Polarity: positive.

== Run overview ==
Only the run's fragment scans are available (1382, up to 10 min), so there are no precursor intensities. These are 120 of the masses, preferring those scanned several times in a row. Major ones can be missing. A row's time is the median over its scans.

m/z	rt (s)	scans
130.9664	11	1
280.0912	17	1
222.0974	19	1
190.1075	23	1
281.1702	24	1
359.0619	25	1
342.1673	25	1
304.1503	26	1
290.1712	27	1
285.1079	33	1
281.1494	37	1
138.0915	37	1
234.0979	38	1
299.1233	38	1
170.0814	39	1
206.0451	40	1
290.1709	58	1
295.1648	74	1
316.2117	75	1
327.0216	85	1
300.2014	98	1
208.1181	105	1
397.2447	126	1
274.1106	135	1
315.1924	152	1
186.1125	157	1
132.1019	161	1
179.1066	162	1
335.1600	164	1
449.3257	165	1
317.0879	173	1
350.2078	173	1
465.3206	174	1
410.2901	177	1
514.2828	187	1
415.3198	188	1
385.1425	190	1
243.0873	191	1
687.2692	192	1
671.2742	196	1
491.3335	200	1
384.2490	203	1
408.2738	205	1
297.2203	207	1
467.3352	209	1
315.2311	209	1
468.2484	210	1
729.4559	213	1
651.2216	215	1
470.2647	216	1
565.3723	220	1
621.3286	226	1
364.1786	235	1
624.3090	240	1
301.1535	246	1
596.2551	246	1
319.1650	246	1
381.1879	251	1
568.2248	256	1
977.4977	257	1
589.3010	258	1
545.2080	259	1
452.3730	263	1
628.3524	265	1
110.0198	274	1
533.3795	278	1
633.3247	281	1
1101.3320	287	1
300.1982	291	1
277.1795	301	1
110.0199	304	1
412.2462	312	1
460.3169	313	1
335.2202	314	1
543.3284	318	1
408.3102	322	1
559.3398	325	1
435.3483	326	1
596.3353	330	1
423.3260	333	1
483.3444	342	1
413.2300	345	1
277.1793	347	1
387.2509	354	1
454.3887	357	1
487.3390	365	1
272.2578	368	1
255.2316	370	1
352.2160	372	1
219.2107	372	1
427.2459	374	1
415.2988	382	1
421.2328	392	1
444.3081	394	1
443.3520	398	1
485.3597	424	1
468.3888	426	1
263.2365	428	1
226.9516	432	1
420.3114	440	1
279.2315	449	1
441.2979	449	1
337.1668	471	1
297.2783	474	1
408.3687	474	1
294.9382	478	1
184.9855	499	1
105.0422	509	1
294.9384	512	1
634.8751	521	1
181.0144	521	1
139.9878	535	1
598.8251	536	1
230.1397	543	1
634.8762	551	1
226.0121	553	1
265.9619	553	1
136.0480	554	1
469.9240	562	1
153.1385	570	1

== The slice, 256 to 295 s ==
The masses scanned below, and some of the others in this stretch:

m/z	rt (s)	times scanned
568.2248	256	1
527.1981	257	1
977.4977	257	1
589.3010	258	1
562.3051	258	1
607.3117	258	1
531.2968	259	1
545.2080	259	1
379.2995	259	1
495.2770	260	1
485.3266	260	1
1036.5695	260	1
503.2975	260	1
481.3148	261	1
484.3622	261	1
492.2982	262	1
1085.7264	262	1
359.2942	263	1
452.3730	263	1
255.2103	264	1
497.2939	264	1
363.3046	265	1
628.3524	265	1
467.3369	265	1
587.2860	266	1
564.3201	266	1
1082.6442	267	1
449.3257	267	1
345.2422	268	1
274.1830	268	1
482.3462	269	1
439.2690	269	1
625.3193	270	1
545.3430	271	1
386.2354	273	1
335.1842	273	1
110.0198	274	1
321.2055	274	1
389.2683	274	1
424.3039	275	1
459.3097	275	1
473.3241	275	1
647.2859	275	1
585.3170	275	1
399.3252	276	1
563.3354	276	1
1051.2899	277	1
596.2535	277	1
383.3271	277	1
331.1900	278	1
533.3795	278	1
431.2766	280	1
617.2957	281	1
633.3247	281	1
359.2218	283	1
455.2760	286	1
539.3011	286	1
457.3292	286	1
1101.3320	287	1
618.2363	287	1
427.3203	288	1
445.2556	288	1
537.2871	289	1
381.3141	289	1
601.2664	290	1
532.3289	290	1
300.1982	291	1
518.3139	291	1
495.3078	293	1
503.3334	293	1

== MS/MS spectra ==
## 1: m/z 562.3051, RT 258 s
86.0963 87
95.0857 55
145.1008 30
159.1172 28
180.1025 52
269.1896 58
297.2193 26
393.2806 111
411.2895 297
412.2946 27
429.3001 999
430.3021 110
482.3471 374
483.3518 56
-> Best ion formula, uncertain: C27H48NO9S+.

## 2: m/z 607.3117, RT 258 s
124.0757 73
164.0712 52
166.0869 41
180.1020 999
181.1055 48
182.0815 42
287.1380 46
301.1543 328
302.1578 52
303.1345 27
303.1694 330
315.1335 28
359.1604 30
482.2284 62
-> Ion C33H43N4O7+, likely [M+H]+ of C33H42N4O7; structure open. Confidence 0.88. Class: Tetrapyrroles and derivatives.
Peak formulas, by exact mass: 124.0757 = C7H10NO+; 164.0712 = C9H10NO2+; 166.0869 = C9H12NO2+; 180.1020 = C10H14NO2+; 182.0815 = C9H12NO3+; 287.1380 = C16H19N2O3+; 301.1543 = C17H21N2O3+; 303.1694 = C17H23N2O3+; 482.2284 = C26H32N3O6+

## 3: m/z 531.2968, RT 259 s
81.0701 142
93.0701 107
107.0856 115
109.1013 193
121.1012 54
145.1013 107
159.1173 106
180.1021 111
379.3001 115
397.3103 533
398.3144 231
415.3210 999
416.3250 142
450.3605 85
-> Composition C27H47O8S+; not identified further.

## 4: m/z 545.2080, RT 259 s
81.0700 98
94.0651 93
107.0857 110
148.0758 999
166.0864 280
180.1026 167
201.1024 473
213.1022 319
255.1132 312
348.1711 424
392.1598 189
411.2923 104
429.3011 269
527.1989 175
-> Precursor loses H2O to 527.1989. Small ions: 107.0857 C8H11+, 94.0651 C6H8N+, 81.0700 C6H9+. Candidate ion formulas, none certain: C22H33N4O12+, score 0.17.

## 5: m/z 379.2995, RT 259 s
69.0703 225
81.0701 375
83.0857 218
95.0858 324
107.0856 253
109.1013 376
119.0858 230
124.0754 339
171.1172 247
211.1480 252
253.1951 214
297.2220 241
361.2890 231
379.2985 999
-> Best ion formula, uncertain: C27H39O+. Confidence 0.83.
Peak formulas, by exact mass: 69.0703 = C5H9+; 81.0701 = C6H9+; 83.0857 = C6H11+; 95.0858 = C7H11+; 107.0856 = C8H11+; 109.1013 = C8H13+; 119.0858 = C9H11+; 171.1172 = C13H15+; 211.1480 = C16H19+; 253.1951 = C19H25+; 297.2220 = C21H29O+ (C6H10 lost); 361.2890 = C27H37+ (H2O lost); 379.2985 = C27H39O+ (precursor)

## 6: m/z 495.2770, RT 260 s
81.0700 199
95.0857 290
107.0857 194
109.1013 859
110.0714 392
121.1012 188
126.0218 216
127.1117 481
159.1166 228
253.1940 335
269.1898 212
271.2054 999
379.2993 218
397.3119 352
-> Small ions: 159.1166 C12H15+, 121.1012 C9H13+, 109.1013 C8H13+, 107.0857 C8H11+, 95.0857 C7H11+, 81.0700 C6H9+.

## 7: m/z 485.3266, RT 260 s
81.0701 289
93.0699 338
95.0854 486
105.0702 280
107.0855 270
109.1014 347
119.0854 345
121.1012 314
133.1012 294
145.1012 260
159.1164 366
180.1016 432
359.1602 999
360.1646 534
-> Composition C30H45O5+; not identified further. Confidence 0.96.
Peak formulas, by exact mass: 81.0701 = C6H9+; 93.0699 = C7H9+; 95.0854 = C7H11+; 105.0702 = C8H9+; 107.0855 = C8H11+; 109.1014 = C8H13+; 119.0854 = C9H11+; 121.1012 = C9H13+; 133.1012 = C10H13+; 145.1012 = C11H13+; 159.1164 = C12H15+

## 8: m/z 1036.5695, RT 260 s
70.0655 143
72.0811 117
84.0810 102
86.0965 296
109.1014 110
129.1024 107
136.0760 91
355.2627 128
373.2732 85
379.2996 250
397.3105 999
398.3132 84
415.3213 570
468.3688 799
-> Small ions: 136.0760 C8H10NO+, 129.1024 C6H13N2O+, 109.1014 C8H13+, 86.0965 C5H12N+, 84.0810 C5H10N+, 72.0811 C4H10N+, 70.0655 C4H8N+. Often a marker: 86.0965 (leucine or isoleucine immonium); isomers are possible.

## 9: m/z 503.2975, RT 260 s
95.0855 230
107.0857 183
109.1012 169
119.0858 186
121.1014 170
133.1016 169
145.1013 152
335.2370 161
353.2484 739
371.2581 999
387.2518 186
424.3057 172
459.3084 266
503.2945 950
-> Precursor loses CO2 to 459.3084. Small ions: 145.1013 C11H13+, 133.1016 C10H13+, 121.1014 C9H13+, 119.0858 C9H11+, 109.1012 C8H13+, 107.0857 C8H11+, 95.0855 C7H11+. Candidate ion formulas, none certain: C29H43O7+, score 0.12; C27H44NaO7+, score 0.08.

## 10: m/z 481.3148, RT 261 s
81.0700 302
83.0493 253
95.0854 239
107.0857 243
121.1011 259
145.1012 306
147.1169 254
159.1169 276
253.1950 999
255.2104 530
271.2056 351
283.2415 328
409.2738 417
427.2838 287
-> Ion C27H45O7+, likely [M+H]+ of C27H44O7; structure open. Confidence 0.82. Class: Steroids and steroid derivatives.
Peak formulas, by exact mass: 81.0700 = C6H9+; 83.0493 = C5H7O+; 95.0854 = C7H11+; 107.0857 = C8H11+; 121.1011 = C9H13+; 145.1012 = C11H13+; 147.1169 = C11H15+; 159.1169 = C12H15+; 253.1950 = C19H25+; 255.2104 = C19H27+; 271.2056 = C19H27O+; 283.2415 = C21H31+; 409.2738 = C27H37O3+; 427.2838 = C27H39O4+ (3 H2O lost)

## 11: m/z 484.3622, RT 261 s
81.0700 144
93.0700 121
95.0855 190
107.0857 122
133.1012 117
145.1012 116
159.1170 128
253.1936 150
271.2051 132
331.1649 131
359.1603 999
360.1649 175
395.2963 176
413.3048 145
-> Best ion formula, uncertain: C27H50NO6+. This ion alone may not settle the call. Confidence 0.84.
Peak formulas, by exact mass: 81.0700 = C6H9+; 93.0700 = C7H9+; 95.0855 = C7H11+; 107.0857 = C8H11+; 133.1012 = C10H13+; 145.1012 = C11H13+; 159.1170 = C12H15+; 395.2963 = C27H39O2+; 413.3048 = C27H41O3+

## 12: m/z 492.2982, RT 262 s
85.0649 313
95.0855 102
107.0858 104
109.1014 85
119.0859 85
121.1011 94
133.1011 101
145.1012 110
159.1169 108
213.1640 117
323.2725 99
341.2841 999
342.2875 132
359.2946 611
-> Ion C24H46NO7S+, likely [M+NH4]+ of C24H42O7S; structure open.

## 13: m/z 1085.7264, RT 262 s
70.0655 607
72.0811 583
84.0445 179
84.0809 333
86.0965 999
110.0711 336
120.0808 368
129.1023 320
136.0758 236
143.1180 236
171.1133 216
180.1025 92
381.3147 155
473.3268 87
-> Small ions: 143.1180 C7H15N2O+, 136.0758 C8H10NO+, 120.0808 C8H10N+, 110.0711 C5H8N3+, 86.0965 C5H12N+, 84.0809 C5H10N+, 84.0445 C4H6NO+, 72.0811 C4H10N+, 70.0655 C4H8N+. Often a marker: 136.0758 (tyrosine immonium), 120.0808 (phenylalanine immonium), 110.0711 (histidine immonium); isomers are possible.

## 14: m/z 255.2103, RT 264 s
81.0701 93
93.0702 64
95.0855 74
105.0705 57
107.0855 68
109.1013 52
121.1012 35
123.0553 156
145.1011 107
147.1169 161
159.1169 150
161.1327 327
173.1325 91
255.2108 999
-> Composition C19H27+; not identified further. Possibly formed in the source. Confidence 0.95.
Peak formulas, by exact mass: 81.0701 = C6H9+; 93.0702 = C7H9+; 95.0855 = C7H11+; 105.0705 = C8H9+; 107.0855 = C8H11+; 109.1013 = C8H13+; 121.1012 = C9H13+; 145.1011 = C11H13+; 147.1169 = C11H15+; 159.1169 = C12H15+ (C7H12 lost); 161.1327 = C12H17+ (C7H10 lost); 173.1325 = C13H17+ (C6H10 lost); 255.2108 = C19H27+ (precursor)

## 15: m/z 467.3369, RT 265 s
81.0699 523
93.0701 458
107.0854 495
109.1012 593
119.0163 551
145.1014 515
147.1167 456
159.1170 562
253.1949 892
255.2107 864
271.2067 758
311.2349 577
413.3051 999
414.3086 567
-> Ion C27H47O6+, likely [M+H]+ of C27H46O6; structure open. Confidence 0.94. Class: Steroids and steroid derivatives.
Peak formulas, by exact mass: 81.0699 = C6H9+; 93.0701 = C7H9+; 107.0854 = C8H11+; 109.1012 = C8H13+; 145.1014 = C11H13+; 147.1167 = C11H15+; 159.1170 = C12H15+; 253.1949 = C19H25+; 255.2107 = C19H27+; 413.3051 = C27H41O3+ (3 H2O lost)
Chance of each structure for C27H46O6 [M+H]+: CC(CCC(O)C(C)C1C(O)CC2C3C(O)CC4CC(O)CCC4(C)C3CCC21C)C(=O)O, p=0.23; CC(CCC(O)C(C)C1CCC2C3C(O)CC4CC(O)CCC4(C)C3CC(O)C12C)C(=O)O, p=0.13; CC(CCC(O)C(C)C1CC(O)C2C3C(O)CC4CC(O)CCC4(C)C3CCC12C)C(=O)O, p=0.05; something else, p=0.59

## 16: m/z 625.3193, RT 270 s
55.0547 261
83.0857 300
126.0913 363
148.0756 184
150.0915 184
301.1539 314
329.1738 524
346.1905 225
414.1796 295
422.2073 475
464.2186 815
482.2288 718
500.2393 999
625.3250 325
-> Ion C33H45N4O8+, likely [M+H]+ of C33H44N4O8; structure open. Confidence 0.97. Class: Tetrapyrroles and derivatives.
Peak formulas, by exact mass: 55.0547 = C4H7+; 83.0857 = C6H11+; 126.0913 = C7H12NO+; 148.0756 = C9H10NO+; 150.0915 = C9H12NO+; 301.1539 = C17H21N2O3+; 346.1905 = C22H24N3O+; 414.1796 = C22H26N2O6+•; 422.2073 = C24H28N3O4+; 464.2186 = C26H30N3O5+; 482.2288 = C26H32N3O6+; 500.2393 = C26H34N3O7+; 625.3250 = C33H45N4O8+ (precursor)

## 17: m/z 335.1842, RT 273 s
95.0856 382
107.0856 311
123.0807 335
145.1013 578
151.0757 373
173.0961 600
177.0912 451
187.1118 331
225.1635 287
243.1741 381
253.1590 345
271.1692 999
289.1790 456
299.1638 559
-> Best ion formula, uncertain: C19H27O5+. Confidence 0.78.
Peak formulas, by exact mass: 95.0856 = C7H11+; 107.0856 = C8H11+; 123.0807 = C8H11O+; 145.1013 = C11H13+; 151.0757 = C9H11O2+; 173.0961 = C12H13O+; 177.0912 = C11H13O2+; 187.1118 = C13H15O+; 225.1635 = C17H21+; 243.1741 = C17H23O+ (C2H4O4 lost); 253.1590 = C18H21O+; 271.1692 = C18H23O2+ (CH2O2 + H2O lost); 289.1790 = C18H25O3+ (CH2O2 lost); 299.1638 = C19H23O3+ (2 H2O lost)

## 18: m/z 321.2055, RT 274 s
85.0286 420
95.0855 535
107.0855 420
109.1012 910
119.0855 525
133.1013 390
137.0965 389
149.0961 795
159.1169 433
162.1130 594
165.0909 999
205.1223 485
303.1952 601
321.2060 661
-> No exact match. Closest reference: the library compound, CC1CCC2(CO)C(C(=O)O)=CCCC2C1(C)CCC(CO)CCO ([M+H-2H2O]+ 319.2268), shifted by +1.9793 (+O -CH2). (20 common, 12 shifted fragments) That gives C19H29O4+. The scaffold is a hypothesis.
Peak formulas, by exact mass: 85.0286 = C4H5O2+; 95.0855 = C7H11+; 107.0855 = C8H11+; 109.1012 = C8H13+; 119.0855 = C9H11+; 133.1013 = C10H13+; 137.0965 = C9H13O+; 149.0961 = C10H13O+; 159.1169 = C12H15+; 205.1223 = C13H17O2+; 303.1952 = C19H27O3+ (H2O lost); 321.2060 = C19H29O4+ (precursor)

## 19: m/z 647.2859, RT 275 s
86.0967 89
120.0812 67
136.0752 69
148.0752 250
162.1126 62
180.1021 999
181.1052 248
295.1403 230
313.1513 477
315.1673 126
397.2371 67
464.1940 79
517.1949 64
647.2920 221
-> Small ions: 162.1126 C7H16NO3+, 120.0812 C8H10N+, 86.0967 C5H12N+.

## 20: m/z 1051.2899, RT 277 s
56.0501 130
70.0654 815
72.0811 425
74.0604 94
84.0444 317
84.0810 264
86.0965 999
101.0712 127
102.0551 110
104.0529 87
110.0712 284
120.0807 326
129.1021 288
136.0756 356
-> Small ions: 120.0807 C8H10N+, 110.0712 C5H8N3+, 102.0551 C4H8NO2+, 101.0712 C4H9N2O+, 86.0965 C5H12N+, 84.0810 C5H10N+, 84.0444 C4H6NO+, 74.0604 C3H8NO+, 72.0811 C4H10N+, 70.0654 C4H8N+, 56.0501 C3H6N+. Often a marker: 120.0807 (phenylalanine immonium), 110.0712 (histidine immonium), 86.0965 (leucine or isoleucine immonium); isomers are possible.

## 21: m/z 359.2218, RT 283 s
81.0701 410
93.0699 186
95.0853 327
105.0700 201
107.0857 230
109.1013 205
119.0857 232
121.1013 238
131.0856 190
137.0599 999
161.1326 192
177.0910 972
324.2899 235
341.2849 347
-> Composition C22H31O4+; not identified further. Confidence 0.99.
Peak formulas, by exact mass: 81.0701 = C6H9+; 93.0699 = C7H9+; 95.0853 = C7H11+; 105.0700 = C8H9+; 107.0857 = C8H11+; 109.1013 = C8H13+; 119.0857 = C9H11+; 121.1013 = C9H13+; 131.0856 = C10H11+; 137.0599 = C8H9O2+; 161.1326 = C12H17+; 177.0910 = C11H13O2+
Chance of each structure for C22H30O4 [M+H]+: CC(=CCCC(C)=CC(=O)CC1(C)CCc2cc(O)cc(C)c2O1)CO, p=0.14; CC(=CCCC1(C)CCc2cc(O)cc(C)c2O1)CCC=C(C)C(=O)O, p=0.07; something else, p=0.79

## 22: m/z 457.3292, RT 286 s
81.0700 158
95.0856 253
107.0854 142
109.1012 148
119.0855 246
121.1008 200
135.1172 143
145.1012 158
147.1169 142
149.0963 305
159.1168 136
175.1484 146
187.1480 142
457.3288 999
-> Level 3: related to the [M+H]+ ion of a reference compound, CC1(C(=O)O)CCC2(C)CCC3(C)C(=C2C1)CC(=O)C1C2(C)CCC(=O)C(C)(C)C2CCC13C, with -C (-12.0000 Da). (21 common, 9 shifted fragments) That gives C29H44O4 ([M+H]+). The scaffold is a hypothesis.
Peak formulas, by exact mass: 81.0700 = C6H9+; 95.0856 = C7H11+; 107.0854 = C8H11+; 109.1012 = C8H13+; 119.0855 = C9H11+; 121.1008 = C9H13+; 135.1172 = C10H15+; 145.1012 = C11H13+; 147.1169 = C11H15+; 149.0963 = C10H13O+; 159.1168 = C12H15+; 175.1484 = C13H19+; 187.1480 = C14H19+; 457.3288 = C29H45O4+ (precursor)

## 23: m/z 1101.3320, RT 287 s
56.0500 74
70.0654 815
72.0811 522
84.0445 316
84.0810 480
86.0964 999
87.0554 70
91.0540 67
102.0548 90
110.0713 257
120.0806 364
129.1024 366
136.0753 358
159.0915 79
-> Small ions: 159.0915 C10H11N2+, 129.1024 C6H13N2O+, 120.0806 C8H10N+, 110.0713 C5H8N3+, 102.0548 C4H8NO2+, 91.0540 C7H7+, 87.0554 C3H7N2O+, 86.0964 C5H12N+, 84.0810 C5H10N+, 84.0445 C4H6NO+, 72.0811 C4H10N+, 70.0654 C4H8N+, 56.0500 C3H6N+. Often a marker: 120.0806 (phenylalanine immonium), 110.0713 (histidine immonium), 86.0964 (leucine or isoleucine immonium); isomers are possible.

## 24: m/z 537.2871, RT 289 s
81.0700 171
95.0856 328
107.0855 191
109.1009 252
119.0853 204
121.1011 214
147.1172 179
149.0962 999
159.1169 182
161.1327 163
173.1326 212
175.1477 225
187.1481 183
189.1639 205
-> Best ion formula, uncertain: C27H46NaO7S+. This ion alone may not settle the call. Confidence 0.63.
Peak formulas, by exact mass: 81.0700 = C6H9+; 95.0856 = C7H11+; 107.0855 = C8H11+; 109.1009 = C8H13+; 119.0853 = C9H11+; 121.1011 = C9H13+; 147.1172 = C11H15+; 149.0962 = C10H13O+; 159.1169 = C12H15+; 161.1327 = C12H17+; 173.1326 = C13H17+; 175.1477 = C13H19+; 187.1481 = C14H19+; 189.1639 = C14H21+

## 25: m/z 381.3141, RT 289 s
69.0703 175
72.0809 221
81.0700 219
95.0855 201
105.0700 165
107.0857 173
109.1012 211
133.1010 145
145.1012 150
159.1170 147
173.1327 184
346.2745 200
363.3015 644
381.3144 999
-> Best ion formula, uncertain: C27H41O+. Confidence 0.80.
Peak formulas, by exact mass: 69.0703 = C5H9+; 81.0700 = C6H9+; 95.0855 = C7H11+; 105.0700 = C8H9+; 107.0857 = C8H11+; 109.1012 = C8H13+; 133.1010 = C10H13+; 145.1012 = C11H13+; 159.1170 = C12H15+; 173.1327 = C13H17+; 381.3144 = C27H41O+ (precursor)

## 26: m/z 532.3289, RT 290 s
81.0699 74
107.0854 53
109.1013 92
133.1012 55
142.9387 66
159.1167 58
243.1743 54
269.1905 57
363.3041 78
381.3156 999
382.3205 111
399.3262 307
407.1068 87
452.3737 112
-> Ion C27H50NO7S+, likely [M+NH4]+ of C27H46O7S; structure open.

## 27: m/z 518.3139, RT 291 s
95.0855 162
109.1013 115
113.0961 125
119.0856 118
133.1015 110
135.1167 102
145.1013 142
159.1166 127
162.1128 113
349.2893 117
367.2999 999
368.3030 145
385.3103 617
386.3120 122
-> Composition C26H48NO7S+; not identified further.

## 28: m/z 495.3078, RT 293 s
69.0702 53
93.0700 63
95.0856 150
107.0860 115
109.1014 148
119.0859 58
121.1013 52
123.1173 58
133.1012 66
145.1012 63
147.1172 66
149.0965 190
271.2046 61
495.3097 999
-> Small ions: 149.0965 C10H13O+, 147.1172 C11H15+, 145.1012 C11H13+, 133.1012 C10H13+, 123.1173 C9H15+, 121.1013 C9H13+, 119.0859 C9H11+, 109.1014 C8H13+, 107.0860 C8H11+, 95.0856 C7H11+, 93.0700 C7H9+, 69.0702 C5H9+. Candidate ion formulas, none certain: C26H43N2O7+, score 0.17.

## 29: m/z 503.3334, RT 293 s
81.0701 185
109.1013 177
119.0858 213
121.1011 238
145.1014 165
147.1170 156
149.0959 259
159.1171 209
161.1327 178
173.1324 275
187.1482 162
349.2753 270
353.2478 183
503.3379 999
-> Small ions: 173.1324 C13H17+, 161.1327 C12H17+, 159.1171 C12H15+, 147.1170 C11H15+, 145.1014 C11H13+, 121.1011 C9H13+, 119.0858 C9H11+, 109.1013 C8H13+, 81.0701 C6H9+. Candidate ion formulas, none certain: C25H47N2O8+, score 0.22.

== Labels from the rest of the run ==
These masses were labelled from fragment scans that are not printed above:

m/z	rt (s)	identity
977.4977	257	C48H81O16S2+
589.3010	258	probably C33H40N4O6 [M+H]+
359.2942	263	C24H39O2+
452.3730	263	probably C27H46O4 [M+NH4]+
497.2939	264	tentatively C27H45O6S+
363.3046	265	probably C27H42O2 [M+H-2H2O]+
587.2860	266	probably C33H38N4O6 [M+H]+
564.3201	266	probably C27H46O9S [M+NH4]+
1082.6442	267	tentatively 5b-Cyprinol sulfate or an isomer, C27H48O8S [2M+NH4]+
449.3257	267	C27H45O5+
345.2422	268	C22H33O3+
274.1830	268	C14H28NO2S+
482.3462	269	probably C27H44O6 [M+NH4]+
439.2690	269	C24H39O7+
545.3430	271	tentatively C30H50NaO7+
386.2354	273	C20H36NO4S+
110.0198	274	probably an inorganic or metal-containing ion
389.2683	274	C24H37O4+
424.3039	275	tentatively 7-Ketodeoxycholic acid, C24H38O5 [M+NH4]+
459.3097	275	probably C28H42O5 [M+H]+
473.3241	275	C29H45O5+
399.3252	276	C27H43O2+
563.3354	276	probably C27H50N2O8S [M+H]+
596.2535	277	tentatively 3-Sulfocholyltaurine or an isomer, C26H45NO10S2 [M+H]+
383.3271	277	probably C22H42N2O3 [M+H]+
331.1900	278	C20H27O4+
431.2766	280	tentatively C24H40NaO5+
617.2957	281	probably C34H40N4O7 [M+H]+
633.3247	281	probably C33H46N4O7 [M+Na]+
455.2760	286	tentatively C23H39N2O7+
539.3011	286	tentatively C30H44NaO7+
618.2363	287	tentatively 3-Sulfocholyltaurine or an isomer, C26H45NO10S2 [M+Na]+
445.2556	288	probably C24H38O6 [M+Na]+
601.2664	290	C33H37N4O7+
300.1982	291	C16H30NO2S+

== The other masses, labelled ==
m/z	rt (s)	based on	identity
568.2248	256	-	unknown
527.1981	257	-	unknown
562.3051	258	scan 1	tentatively C27H48NO9S+
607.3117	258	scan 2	probably C33H42N4O7 [M+H]+
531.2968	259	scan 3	probably C27H47O8S+
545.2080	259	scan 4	unknown
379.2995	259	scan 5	tentatively C27H39O+
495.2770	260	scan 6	unknown
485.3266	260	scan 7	C30H45O5+
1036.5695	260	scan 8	unknown
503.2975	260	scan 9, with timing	probably [M+Na]+ of the molecule that gives 481.3148 (C27H44O7)
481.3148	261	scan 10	probably C27H44O7 [M+H]+
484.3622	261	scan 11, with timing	probably [M+NH4]+ of the molecule that gives 467.3369 (C27H46O6)
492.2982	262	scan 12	probably C24H42O7S [M+NH4]+
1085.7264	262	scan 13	unknown
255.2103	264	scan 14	probably C19H27+
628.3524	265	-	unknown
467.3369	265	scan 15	probably C27H46O6 [M+H]+
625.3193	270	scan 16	probably C33H44N4O8 [M+H]+
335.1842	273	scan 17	tentatively C19H27O5+
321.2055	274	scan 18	C19H29O4+
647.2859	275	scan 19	unknown
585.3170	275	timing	probably [M+Na]+ of the molecule that gives 563.3354 (C27H50N2O8S)
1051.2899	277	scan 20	unknown
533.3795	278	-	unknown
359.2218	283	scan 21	C22H31O4+
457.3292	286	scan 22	probably C29H44O4 [M+H]+
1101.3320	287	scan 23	unknown
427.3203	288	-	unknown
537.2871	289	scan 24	tentatively C27H46NaO7S+
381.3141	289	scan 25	tentatively C27H41O+
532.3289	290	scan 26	probably C27H46O7S [M+NH4]+
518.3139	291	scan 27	probably C26H48NO7S+
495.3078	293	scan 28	unknown
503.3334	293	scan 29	unknown

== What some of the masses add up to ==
- At 261 s, 2 masses probably come from one molecule, C27H44O7: 481.3148 [M+H]+ and 503.2975 [M+Na]+.
- At 265 s, 2 masses probably come from one molecule, C27H46O6: 467.3369 [M+H]+ and 484.3622 [M+NH4]+.
- At 276 s, 2 masses probably come from one molecule, C27H50N2O8S: 563.3354 [M+H]+ and 585.3170 [M+Na]+.